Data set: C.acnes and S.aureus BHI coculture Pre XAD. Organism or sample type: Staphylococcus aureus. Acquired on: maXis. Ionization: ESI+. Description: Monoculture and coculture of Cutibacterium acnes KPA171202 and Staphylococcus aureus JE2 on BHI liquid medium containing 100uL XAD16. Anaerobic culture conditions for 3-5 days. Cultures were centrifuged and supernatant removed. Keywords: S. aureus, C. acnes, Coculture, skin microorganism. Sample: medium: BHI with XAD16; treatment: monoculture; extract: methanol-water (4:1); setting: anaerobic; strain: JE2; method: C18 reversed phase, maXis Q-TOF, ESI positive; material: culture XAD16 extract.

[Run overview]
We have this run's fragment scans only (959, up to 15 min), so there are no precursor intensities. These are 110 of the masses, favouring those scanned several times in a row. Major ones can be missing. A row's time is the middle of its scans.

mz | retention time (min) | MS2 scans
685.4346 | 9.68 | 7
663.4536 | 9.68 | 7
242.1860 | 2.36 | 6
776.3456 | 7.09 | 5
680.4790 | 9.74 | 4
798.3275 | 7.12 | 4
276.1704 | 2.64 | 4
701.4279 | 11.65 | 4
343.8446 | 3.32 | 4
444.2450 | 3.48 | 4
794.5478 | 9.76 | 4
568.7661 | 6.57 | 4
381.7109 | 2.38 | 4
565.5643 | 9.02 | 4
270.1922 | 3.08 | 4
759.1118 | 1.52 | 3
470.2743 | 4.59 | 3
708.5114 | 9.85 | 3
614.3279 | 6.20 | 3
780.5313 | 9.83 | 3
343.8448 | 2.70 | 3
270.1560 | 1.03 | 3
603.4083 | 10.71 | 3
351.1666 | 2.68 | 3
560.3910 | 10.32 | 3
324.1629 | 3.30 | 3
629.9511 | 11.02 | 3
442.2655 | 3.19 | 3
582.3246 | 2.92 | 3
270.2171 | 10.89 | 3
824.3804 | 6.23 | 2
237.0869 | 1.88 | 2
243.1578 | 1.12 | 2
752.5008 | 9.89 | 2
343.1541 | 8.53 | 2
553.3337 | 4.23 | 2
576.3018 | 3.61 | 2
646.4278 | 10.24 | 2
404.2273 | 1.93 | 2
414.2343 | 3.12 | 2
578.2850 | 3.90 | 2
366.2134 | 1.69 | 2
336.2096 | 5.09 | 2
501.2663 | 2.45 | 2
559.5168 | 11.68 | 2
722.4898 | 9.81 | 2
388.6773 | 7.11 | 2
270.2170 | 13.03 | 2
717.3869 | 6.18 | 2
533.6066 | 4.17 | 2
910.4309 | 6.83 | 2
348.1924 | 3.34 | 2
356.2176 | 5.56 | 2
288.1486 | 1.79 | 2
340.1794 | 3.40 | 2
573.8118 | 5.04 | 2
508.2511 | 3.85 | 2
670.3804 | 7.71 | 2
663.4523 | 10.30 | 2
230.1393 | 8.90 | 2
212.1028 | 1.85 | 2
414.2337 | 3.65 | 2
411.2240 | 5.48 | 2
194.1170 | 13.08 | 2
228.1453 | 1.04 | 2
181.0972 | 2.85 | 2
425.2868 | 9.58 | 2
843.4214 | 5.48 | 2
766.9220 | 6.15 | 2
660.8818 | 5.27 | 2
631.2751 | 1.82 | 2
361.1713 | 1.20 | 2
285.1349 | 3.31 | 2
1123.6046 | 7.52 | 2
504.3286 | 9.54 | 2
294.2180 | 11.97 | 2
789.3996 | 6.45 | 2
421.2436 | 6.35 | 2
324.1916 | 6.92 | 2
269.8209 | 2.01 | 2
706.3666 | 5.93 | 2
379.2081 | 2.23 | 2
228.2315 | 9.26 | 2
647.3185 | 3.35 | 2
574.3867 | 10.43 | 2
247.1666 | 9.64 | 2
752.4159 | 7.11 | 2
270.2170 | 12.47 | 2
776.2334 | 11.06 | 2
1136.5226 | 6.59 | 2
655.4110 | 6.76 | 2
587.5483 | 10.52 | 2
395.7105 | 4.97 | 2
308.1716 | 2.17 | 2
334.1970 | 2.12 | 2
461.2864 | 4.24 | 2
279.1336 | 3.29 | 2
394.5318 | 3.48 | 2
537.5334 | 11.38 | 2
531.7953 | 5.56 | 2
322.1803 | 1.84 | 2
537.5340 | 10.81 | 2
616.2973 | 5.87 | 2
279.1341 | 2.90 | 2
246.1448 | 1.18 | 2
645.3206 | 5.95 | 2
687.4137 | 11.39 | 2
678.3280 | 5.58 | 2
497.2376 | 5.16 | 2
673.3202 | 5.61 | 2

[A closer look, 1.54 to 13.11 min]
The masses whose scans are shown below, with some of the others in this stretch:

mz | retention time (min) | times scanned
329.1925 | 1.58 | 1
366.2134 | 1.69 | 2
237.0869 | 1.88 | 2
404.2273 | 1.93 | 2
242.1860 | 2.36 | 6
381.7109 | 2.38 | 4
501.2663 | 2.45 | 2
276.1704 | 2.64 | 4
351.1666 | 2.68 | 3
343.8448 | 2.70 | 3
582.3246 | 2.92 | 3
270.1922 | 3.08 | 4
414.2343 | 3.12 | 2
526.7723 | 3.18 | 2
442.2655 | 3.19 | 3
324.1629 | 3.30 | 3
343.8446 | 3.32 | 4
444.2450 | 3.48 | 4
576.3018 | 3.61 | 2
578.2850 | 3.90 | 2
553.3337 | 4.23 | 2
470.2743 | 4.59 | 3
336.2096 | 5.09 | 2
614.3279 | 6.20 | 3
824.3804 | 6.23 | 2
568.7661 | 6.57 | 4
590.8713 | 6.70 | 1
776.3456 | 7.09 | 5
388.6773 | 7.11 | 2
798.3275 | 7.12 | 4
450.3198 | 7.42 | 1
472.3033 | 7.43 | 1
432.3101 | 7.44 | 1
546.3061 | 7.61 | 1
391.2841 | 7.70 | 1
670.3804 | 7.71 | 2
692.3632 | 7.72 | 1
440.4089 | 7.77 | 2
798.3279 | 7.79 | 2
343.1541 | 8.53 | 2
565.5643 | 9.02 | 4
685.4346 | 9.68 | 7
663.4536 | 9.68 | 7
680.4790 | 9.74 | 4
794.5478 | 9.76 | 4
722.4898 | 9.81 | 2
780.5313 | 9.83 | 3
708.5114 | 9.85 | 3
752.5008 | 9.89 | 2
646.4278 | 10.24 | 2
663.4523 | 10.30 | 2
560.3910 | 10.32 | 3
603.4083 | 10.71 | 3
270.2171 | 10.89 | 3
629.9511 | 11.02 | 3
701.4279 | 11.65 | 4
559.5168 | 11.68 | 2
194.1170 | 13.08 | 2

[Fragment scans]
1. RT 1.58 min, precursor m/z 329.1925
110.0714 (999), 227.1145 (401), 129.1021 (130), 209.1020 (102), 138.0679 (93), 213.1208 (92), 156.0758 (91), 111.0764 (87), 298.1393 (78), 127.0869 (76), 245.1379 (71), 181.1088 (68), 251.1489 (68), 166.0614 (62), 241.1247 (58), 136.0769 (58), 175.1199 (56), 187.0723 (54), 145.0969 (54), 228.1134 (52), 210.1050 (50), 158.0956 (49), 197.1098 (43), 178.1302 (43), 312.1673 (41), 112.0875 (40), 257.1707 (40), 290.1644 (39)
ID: Best ion formula, uncertain: C13H25N6O4+. A better scan would help confirm this. (p = 0.70).
Annotated peaks:
- 110.0714 = C5H8N3+
- 112.0875 = C5H10N3+
- 127.0869 = C6H11N2O+
- 129.1021 = C6H13N2O+
- 145.0969 = C6H13N2O2+
- 156.0758 = C6H10N3O2+
- 166.0614 = C7H8N3O2+
- 178.1302 = C5H16N5O2+
- 181.1088 = C8H13N4O+
- 209.1020 = C9H13N4O2+
- 251.1489 = C12H19N4O2+
- 257.1707 = C10H21N6O2+
- 312.1673 = C13H22N5O4+

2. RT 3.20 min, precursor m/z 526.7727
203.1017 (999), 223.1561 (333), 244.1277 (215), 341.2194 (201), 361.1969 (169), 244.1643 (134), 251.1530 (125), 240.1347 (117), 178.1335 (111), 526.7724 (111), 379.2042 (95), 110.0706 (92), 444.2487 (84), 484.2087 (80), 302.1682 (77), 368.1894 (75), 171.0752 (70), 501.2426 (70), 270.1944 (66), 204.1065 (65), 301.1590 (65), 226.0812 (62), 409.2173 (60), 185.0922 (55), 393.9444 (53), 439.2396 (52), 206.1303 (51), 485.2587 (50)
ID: Small ions: 171.0752 C7H11N2O3+, 110.0706 C5H8N3+. Formula: undetermined. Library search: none.

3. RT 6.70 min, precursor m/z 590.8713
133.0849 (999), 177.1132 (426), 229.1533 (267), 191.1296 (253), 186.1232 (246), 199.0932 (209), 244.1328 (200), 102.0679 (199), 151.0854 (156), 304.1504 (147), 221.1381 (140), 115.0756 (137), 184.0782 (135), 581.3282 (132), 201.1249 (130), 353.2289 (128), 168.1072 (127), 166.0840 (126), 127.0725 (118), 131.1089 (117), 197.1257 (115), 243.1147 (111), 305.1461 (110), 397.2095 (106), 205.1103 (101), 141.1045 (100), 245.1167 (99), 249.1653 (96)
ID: Small ions: 115.0756 C6H11O2+. Formula: undetermined. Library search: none.

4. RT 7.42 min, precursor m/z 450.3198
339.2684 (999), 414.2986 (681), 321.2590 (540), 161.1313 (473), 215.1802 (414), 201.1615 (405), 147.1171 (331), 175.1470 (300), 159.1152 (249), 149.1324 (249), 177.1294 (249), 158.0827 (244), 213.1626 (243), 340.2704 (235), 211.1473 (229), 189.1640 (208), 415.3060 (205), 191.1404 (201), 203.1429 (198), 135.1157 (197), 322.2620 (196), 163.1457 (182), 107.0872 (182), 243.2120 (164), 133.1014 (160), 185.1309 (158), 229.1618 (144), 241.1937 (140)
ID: Tentatively Glycoursodeoxycholic acid, CC(CCC(=O)NCC(=O)O)C1CCC2C3C(O)CC4CC(O)CCC4(C)C3CCC12C (C26H43NO5, [M+H]+). (p = 0.63). Class: Steroids and steroid derivatives.
Candidates for C26H43NO5 [M+H]+, with the chance of each:
- Glycoursodeoxycholic acid, CC(CCC(=O)NCC(=O)O)C1CCC2C3C(O)CC4CC(O)CCC4(C)C3CCC12C 0.63
- glycodeoxycholic acid, CC(CCC(=O)NCC(=O)O)C1CCC2C3CCC4CC(O)CCC4(C)C3CC(O)C12C 0.03
- something else 0.34
Annotated peaks:
- 133.1014 = C10H13+
- 135.1157 = C10H15+
- 147.1171 = C11H15+
- 149.1324 = C11H17+
- 161.1313 = C12H17+
- 175.1470 = C13H19+
- 189.1640 = C14H21+
- 203.1429 = C14H19O+
- 211.1473 = C16H19+
- 213.1626 = C16H21+
- 215.1802 = C16H23+
- 241.1937 = C18H25+
- 339.2684 = C24H35O+
- 414.2986 = C26H40NO3+
- 415.3060 = C26H41NO3+•

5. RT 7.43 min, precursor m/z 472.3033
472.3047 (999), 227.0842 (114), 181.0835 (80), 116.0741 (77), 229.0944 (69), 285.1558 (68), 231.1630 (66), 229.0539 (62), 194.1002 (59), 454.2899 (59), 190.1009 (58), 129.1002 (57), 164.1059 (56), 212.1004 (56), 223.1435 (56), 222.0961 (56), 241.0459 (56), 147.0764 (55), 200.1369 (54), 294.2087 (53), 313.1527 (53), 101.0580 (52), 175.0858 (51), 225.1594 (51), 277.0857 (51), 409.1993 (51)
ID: Elutes with scan 4, and together they fit one molecule, C26H43NO5, as [M+H]+ there and [M+Na]+ here. So this ion is probably C26H43NNaO5+.

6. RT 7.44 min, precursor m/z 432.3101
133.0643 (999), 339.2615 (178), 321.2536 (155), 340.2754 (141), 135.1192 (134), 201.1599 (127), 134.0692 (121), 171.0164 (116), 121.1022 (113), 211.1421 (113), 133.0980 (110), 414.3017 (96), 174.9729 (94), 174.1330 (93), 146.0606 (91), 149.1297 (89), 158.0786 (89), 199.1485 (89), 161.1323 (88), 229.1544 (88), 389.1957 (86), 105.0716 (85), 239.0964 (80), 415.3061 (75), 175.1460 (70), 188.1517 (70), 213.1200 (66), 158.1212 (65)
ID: The ion is C26H42NO4+.

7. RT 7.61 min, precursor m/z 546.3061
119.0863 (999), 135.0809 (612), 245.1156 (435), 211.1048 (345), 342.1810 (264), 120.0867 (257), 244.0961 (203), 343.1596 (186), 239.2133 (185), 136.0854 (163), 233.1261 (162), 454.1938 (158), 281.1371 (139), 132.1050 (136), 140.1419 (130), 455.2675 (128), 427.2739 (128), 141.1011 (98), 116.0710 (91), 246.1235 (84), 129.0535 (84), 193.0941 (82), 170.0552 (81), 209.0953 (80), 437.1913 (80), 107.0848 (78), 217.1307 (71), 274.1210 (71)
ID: Best ion formula, uncertain: C30H44NO8+. A better scan would help confirm this. (p = 0.79).
Annotated peaks:
- 107.0848 = C8H11+
- 119.0863 = C9H11+
- 129.0535 = C6H9O3+
- 135.0809 = C9H11O+
- 209.0953 = C15H13O+
- 244.0961 = C14H14NO3+
- 245.1156 = C15H17O3+
- 274.1210 = C19H16NO+
- 281.1371 = C15H21O5+
- 342.1810 = C21H26O4+•
- 455.2675 = C27H37NO5+•

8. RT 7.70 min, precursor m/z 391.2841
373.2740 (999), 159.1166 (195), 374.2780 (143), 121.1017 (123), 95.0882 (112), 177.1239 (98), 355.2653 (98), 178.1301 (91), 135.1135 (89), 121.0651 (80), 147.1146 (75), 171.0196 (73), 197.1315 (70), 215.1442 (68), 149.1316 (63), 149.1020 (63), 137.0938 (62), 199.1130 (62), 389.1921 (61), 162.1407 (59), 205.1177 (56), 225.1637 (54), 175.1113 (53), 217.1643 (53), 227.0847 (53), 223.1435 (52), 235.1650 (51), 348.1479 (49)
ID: C24H39O4+; most likely C24H38O4 as [M+H]+. No structure assigned. (p = 0.77).
Annotated peaks:
- 121.0651 = C8H9O+
- 121.1017 = C9H13+
- 149.1316 = C11H17+
- 159.1166 = C12H15+
- 175.1113 = C12H15O+
- 197.1315 = C15H17+
- 373.2740 = C24H37O3+

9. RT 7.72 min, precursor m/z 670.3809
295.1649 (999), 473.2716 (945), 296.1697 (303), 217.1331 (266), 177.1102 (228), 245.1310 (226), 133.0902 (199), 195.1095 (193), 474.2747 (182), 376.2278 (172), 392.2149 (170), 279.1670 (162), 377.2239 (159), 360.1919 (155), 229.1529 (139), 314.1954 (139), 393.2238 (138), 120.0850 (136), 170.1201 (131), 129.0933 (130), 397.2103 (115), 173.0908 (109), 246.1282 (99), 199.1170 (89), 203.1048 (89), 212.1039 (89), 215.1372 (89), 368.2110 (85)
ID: C35H52N5O8+; most likely C35H51N5O8 as [M+H]+. No structure assigned. (p = 0.92). Class: Polypeptides.
Annotated peaks:
- 173.0908 = C7H13N2O3+
- 217.1331 = C13H17N2O+
- 245.1310 = C19H17+
- 246.1282 = C18H16N+
- 295.1649 = C15H23N2O4+
- 360.1919 = C19H26N3O4+
- 368.2110 = C25H26N3+
- 376.2278 = C25H30NO2+
- 393.2238 = C17H33N2O8+
- 397.2103 = C23H29N2O4+

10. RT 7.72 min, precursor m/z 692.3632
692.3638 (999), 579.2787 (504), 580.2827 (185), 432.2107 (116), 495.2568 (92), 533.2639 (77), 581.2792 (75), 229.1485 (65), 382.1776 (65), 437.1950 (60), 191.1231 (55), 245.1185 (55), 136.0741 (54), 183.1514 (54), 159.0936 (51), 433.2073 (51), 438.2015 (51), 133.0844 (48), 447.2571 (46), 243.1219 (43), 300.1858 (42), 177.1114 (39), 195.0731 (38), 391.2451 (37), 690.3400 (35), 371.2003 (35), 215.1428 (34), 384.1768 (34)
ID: Comes out with scan 9, and together they fit one molecule, C35H51N5O8, as [M+H]+ there and [M+Na]+ here. The ion is then C35H51N5NaO8+.
Annotated peaks:
- 136.0741 = C6H8N4+•
- 195.0731 = C7H12N2NaO3+
- 215.1428 = C15H19O+
- 245.1185 = C18H15N+•
- 300.1858 = C9H26N5O6+
- 371.2003 = C26H27O2+
- 382.1776 = C24H25NNaO2+
- 581.2792 = C30H42N2NaO8+
- 692.3638 = C35H51N5NaO8+ (precursor)

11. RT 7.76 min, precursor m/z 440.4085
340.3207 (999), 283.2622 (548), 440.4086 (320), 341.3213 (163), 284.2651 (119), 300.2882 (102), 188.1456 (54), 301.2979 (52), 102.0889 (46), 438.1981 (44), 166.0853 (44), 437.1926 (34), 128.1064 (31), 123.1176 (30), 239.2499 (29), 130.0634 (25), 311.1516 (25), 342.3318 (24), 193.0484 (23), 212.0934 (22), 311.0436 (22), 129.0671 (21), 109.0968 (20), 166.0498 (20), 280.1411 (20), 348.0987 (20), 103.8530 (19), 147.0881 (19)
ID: C27H54NO3+; most likely C27H53NO3 as [M+H]+. No structure assigned. (p = 0.95). Class: Fatty Acyls.
Candidates for C27H53NO3 [M+H]+, with the chance of each:
- CCCCCCCCCCCCCCCC(=O)OCCN1C(C)(C)CC(O)CC1(C)C (in silico) 0.21
- something else 0.79
Annotated peaks:
- 283.2622 = C18H35O2+
- 300.2882 = C18H38NO2+
- 340.3207 = C21H42NO2+
- 440.4086 = C27H54NO3+ (precursor)

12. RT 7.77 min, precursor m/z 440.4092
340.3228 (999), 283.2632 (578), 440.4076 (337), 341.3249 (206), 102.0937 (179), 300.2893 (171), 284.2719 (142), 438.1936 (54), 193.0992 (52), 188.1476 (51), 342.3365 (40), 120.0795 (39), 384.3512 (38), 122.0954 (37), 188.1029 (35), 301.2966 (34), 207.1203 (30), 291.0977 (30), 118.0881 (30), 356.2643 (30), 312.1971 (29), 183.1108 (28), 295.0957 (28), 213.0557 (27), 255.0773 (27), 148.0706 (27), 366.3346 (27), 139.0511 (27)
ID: The ion is C27H54NO3+. A better scan would help confirm this.

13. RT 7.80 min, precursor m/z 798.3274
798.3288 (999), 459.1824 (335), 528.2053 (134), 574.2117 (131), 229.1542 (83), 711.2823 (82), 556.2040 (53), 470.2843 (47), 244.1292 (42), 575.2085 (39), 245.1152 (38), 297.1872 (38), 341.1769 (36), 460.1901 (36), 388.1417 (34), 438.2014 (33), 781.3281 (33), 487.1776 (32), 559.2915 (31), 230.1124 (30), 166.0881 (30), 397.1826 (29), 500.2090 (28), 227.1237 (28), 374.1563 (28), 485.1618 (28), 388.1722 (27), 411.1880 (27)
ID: C35H49N7NaO13+; most likely C35H49N7O13 as [M+Na]+. No structure assigned. (p = 0.89). Class: Polypeptides. This ion alone may not settle the call.
Annotated peaks:
- 229.1542 = C11H21N2O3+
- 297.1872 = C9H25N6O5+
- 798.3288 = C35H49N7NaO13+ (precursor)

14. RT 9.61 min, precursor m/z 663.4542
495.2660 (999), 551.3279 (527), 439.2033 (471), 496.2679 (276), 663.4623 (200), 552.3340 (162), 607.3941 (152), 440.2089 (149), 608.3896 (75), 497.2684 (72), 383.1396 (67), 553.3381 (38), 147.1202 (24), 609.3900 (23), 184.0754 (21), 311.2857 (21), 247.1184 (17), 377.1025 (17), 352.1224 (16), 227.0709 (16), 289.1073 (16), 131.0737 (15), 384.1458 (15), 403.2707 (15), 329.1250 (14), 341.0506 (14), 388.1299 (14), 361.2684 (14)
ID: [M+H]+, C42H63O4P, CC(C)(C)c1ccc(OP(=O)(Oc2ccc(C(C)(C)C)cc2C(C)(C)C)Oc2ccc(C(C)(C)C)cc2C(C)(C)C)c(C(C)(C)C)c1, Tris(2,4-di-tert-butylphenyl)phosphate [level 2].
Annotated peaks:
- 383.1396 = C22H24O4P+
- 439.2033 = C26H32O4P+
- 495.2660 = C30H40O4P+
- 551.3279 = C34H48O4P+

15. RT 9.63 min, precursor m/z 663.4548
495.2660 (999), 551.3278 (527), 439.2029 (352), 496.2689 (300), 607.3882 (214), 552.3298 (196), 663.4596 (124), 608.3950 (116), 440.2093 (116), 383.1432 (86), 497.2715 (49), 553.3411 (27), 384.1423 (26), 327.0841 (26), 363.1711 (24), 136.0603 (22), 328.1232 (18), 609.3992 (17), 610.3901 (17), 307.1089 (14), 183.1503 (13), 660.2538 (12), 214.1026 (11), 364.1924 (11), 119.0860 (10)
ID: Tris(2,4-di-tert-butylphenyl)phosphate, C42H63O4P, [M+H]+, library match (level 2). SMILES CC(C)(C)c1ccc(OP(=O)(Oc2ccc(C(C)(C)C)cc2C(C)(C)C)Oc2ccc(C(C)(C)C)cc2C(C)(C)C)c(C(C)(C)C)c1 Stereochemistry is not determined.
Annotated peaks:
- 439.2029 = C26H32O4P+
- 495.2660 = C30H40O4P+
- 551.3278 = C34H48O4P+
- 607.3882 = C38H56O4P+
- 608.3950 = C38H57O4P+•
- 663.4596 = C42H64O4P+ (precursor)

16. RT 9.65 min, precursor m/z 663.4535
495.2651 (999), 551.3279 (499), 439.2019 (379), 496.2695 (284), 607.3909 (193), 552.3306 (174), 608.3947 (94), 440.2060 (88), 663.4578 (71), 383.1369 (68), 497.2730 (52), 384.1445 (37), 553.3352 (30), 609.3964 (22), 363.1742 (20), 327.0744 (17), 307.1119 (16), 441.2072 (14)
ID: C42H63O4P, seen as [M+H]+. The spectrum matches Tris(2,4-di-tert-butylphenyl)phosphate, CC(C)(C)c1ccc(OP(=O)(Oc2ccc(C(C)(C)C)cc2C(C)(C)C)Oc2ccc(C(C)(C)C)cc2C(C)(C)C)c(C(C)(C)C)c1 (MSI level 2).
Annotated peaks:
- 439.2019 = C26H32O4P+
- 495.2651 = C30H40O4P+
- 551.3279 = C34H48O4P+
- 607.3909 = C38H56O4P+
- 663.4578 = C42H64O4P+ (precursor)

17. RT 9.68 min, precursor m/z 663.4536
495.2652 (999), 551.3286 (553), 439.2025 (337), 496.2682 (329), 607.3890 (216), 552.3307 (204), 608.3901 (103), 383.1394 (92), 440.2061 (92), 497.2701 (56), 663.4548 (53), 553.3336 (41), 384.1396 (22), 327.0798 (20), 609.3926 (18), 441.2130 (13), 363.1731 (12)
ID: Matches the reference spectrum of Tris(2,4-di-tert-butylphenyl)phosphate. Formula C42H63O4P, ion [M+H]+, structure CC(C)(C)c1ccc(OP(=O)(Oc2ccc(C(C)(C)C)cc2C(C)(C)C)Oc2ccc(C(C)(C)C)cc2C(C)(C)C)c(C(C)(C)C)c1.
Annotated peaks:
- 383.1394 = C22H24O4P+
- 439.2025 = C26H32O4P+
- 495.2652 = C30H40O4P+
- 551.3286 = C34H48O4P+
- 607.3890 = C38H56O4P+
- 663.4548 = C42H64O4P+ (precursor)

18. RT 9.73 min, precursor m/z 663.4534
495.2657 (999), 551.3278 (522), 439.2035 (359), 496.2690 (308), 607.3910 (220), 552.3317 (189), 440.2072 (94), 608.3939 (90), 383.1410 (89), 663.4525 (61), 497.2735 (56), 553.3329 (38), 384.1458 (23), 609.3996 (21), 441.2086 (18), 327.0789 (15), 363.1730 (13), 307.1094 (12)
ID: Level 2: Tris(2,4-di-tert-butylphenyl)phosphate | C42H63O4P | [M+H]+ | CC(C)(C)c1ccc(OP(=O)(Oc2ccc(C(C)(C)C)cc2C(C)(C)C)Oc2ccc(C(C)(C)C)cc2C(C)(C)C)c(C(C)(C)C)c1 A positional isomer or stereoisomer could give the same spectrum. Belongs to Organic acids and derivatives / Organic phosphoric acids and derivatives.
Annotated peaks:
- 383.1410 = C22H24O4P+
- 439.2035 = C26H32O4P+
- 495.2657 = C30H40O4P+
- 551.3278 = C34H48O4P+
- 607.3910 = C38H56O4P+
- 663.4525 = C42H64O4P+ (precursor)

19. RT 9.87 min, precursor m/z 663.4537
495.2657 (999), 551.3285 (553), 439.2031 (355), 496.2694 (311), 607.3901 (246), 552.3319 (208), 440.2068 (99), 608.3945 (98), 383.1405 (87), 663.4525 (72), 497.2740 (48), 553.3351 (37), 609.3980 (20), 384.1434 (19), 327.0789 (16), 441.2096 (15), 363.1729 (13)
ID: Neutral formula C42H63O4P ([M+H]+); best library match Tris(2,4-di-tert-butylphenyl)phosphate, SMILES O(c1ccc(C(C)(C)C)cc1C(C)(C)C)P(=O)(Oc1ccc(C(C)(C)C)cc1C(C)(C)C)Oc1ccc(C(C)(C)C)cc1C(C)(C)C. Regioisomers cannot be ruled out by MS2. Compound class: Organic acids and derivatives / Organic phosphoric acids and derivatives.
Annotated peaks:
- 383.1405 = C22H24O4P+
- 439.2031 = C26H32O4P+
- 495.2657 = C30H40O4P+
- 551.3285 = C34H48O4P+
- 607.3901 = C38H56O4P+
- 663.4525 = C42H64O4P+ (precursor)

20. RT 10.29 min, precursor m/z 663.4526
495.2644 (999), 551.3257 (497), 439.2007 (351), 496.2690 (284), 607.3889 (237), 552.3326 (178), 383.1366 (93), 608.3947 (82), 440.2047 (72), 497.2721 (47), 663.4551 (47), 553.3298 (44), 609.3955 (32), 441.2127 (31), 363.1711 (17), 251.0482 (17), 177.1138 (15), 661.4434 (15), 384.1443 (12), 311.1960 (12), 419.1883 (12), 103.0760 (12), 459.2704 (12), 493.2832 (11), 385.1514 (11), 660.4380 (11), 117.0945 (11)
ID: [M+H]+ of Tris(2,4-di-tert-butylphenyl)phosphate (C42H63O4P); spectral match. CC(C)(C)c1ccc(OP(=O)(Oc2ccc(C(C)(C)C)cc2C(C)(C)C)Oc2ccc(C(C)(C)C)cc2C(C)(C)C)c(C(C)(C)C)c1. Belongs to Organic acids and derivatives > Organic phosphoric acids and derivatives.
Annotated peaks:
- 439.2007 = C26H32O4P+
- 495.2644 = C30H40O4P+
- 551.3257 = C34H48O4P+
- 552.3326 = C34H49O4P+•
- 607.3889 = C38H56O4P+
- 663.4551 = C42H64O4P+ (precursor)

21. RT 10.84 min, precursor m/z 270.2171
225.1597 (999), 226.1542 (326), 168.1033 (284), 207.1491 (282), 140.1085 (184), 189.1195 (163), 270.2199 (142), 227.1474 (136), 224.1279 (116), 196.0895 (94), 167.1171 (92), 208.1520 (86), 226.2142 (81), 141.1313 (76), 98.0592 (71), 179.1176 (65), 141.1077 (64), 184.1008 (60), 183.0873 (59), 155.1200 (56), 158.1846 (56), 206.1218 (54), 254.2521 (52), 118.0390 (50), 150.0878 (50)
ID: The ion is C14H28N3O2+. (p = 0.93).
Annotated peaks:
- 98.0592 = C5H8NO+
- 167.1171 = C9H15N2O+
- 207.1491 = C12H19N2O+
- 225.1597 = C12H21N2O2+
- 226.1542 = C11H20N3O2+
- 270.2199 = C14H28N3O2+ (precursor)

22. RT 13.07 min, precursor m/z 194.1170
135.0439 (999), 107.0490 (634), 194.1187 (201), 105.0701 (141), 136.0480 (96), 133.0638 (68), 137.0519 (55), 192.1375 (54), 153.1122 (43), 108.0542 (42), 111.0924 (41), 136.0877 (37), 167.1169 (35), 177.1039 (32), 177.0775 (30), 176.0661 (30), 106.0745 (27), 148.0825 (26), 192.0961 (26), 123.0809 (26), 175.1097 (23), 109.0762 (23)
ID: The ion is C11H16NO2+. (p = 1.00).
Candidates, with the chance of each:
- (4-carboxyphenyl)methyl-trimethylazanium, C[N+](C)(C)Cc1ccc(C(=O)O)cc1 as [M]+ 0.14
- 2-phenyl-2-(trimethylazaniumyl)acetate, C[N+](C)(C)C(C(=O)[O-])c1ccccc1 as [M+H]+ 0.03
- C[N+](C)(C)CC(=O)c1ccc(O)cc1 as [M]+ (in silico) 0.03
- something else 0.80
Annotated peaks:
- 105.0701 = C8H9+
- 107.0490 = C7H7O+
- 133.0638 = C9H9O+
- 135.0439 = C8H7O2+
- 194.1187 = C11H16NO2+ (precursor)

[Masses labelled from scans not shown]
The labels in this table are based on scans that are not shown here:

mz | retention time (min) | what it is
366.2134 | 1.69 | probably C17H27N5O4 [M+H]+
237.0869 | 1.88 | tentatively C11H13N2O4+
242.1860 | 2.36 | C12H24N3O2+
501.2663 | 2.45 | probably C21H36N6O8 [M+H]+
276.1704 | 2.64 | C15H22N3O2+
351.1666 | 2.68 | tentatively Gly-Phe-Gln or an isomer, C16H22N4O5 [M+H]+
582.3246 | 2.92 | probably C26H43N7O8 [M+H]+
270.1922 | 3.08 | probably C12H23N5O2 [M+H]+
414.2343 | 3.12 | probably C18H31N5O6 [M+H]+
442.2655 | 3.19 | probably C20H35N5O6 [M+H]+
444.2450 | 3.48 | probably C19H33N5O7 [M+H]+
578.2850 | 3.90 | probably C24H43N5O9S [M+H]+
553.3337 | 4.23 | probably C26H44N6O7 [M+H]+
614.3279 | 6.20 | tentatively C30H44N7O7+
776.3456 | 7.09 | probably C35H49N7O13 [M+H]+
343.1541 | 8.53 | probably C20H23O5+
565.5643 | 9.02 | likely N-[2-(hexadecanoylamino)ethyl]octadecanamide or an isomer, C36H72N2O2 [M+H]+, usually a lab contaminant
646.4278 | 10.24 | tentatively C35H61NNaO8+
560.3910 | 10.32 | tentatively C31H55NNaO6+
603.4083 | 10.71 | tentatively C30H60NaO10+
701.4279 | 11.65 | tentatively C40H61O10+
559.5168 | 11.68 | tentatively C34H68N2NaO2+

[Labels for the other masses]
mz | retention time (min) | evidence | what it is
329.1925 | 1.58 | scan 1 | tentatively C13H25N6O4+
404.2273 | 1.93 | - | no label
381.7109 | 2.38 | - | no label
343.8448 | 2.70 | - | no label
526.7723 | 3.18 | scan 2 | no label
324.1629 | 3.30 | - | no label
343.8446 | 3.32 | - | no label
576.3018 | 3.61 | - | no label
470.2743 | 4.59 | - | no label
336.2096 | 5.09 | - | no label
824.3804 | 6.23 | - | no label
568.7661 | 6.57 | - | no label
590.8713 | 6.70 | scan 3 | no label
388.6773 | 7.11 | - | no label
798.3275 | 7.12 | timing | probably [M+Na]+ of the molecule that gives 776.3456 (C35H49N7O13)
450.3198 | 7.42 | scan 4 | tentatively Glycoursodeoxycholic acid, C26H43NO5 [M+H]+
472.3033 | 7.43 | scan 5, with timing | probably [M+Na]+ of the molecule that gives 450.3198 (tentatively Glycoursodeoxycholic acid)
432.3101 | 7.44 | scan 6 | probably C26H42NO4+
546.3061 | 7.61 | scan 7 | tentatively C30H44NO8+
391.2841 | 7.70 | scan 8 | probably C24H38O4 [M+H]+
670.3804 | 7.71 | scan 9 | probably C35H51N5O8 [M+H]+
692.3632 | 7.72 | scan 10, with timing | probably [M+Na]+ of the molecule that gives 670.3804 (C35H51N5O8)
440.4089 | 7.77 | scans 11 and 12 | probably C27H53NO3 [M+H]+
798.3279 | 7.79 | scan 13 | probably C35H49N7O13 [M+Na]+
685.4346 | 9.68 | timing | probably [M+Na]+ of the molecule that gives 663.4536 (putatively Tris(2,4-di-tert-butylphenyl)phosphate), usually a lab contaminant
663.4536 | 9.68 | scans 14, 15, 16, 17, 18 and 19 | putatively Tris(2,4-di-tert-butylphenyl)phosphate, C42H63O4P [M+H]+, usually a lab contaminant
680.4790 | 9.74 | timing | probably [M+NH4]+ of the molecule that gives 663.4536 (putatively Tris(2,4-di-tert-butylphenyl)phosphate), usually a lab contaminant
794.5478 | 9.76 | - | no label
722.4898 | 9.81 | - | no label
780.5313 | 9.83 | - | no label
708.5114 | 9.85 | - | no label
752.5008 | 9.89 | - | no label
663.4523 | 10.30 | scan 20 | putatively Tris(2,4-di-tert-butylphenyl)phosphate, C42H63O4P [M+H]+, usually a lab contaminant
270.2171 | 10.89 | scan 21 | C14H28N3O2+
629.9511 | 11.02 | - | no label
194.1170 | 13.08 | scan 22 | C11H16NO2+

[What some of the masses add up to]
- At 7.09 min, 2 masses probably come from one molecule, C35H49N7O13: 776.3456 [M+H]+ and 798.3275 [M+Na]+.
- At 7.42 min, 2 masses probably come from one molecule, tentatively Glycoursodeoxycholic acid (C26H43NO5): 450.3198 [M+H]+ and 472.3033 [M+Na]+.
- At 7.71 min, 2 masses probably come from one molecule, C35H51N5O8: 670.3804 [M+H]+ and 692.3632 [M+Na]+.
- At 9.68 min, 3 masses probably come from one molecule, putatively Tris(2,4-di-tert-butylphenyl)phosphate (C42H63O4P), usually a lab contaminant: 663.4536 [M+H]+, 685.4346 [M+Na]+ and 680.4790 [M+NH4]+.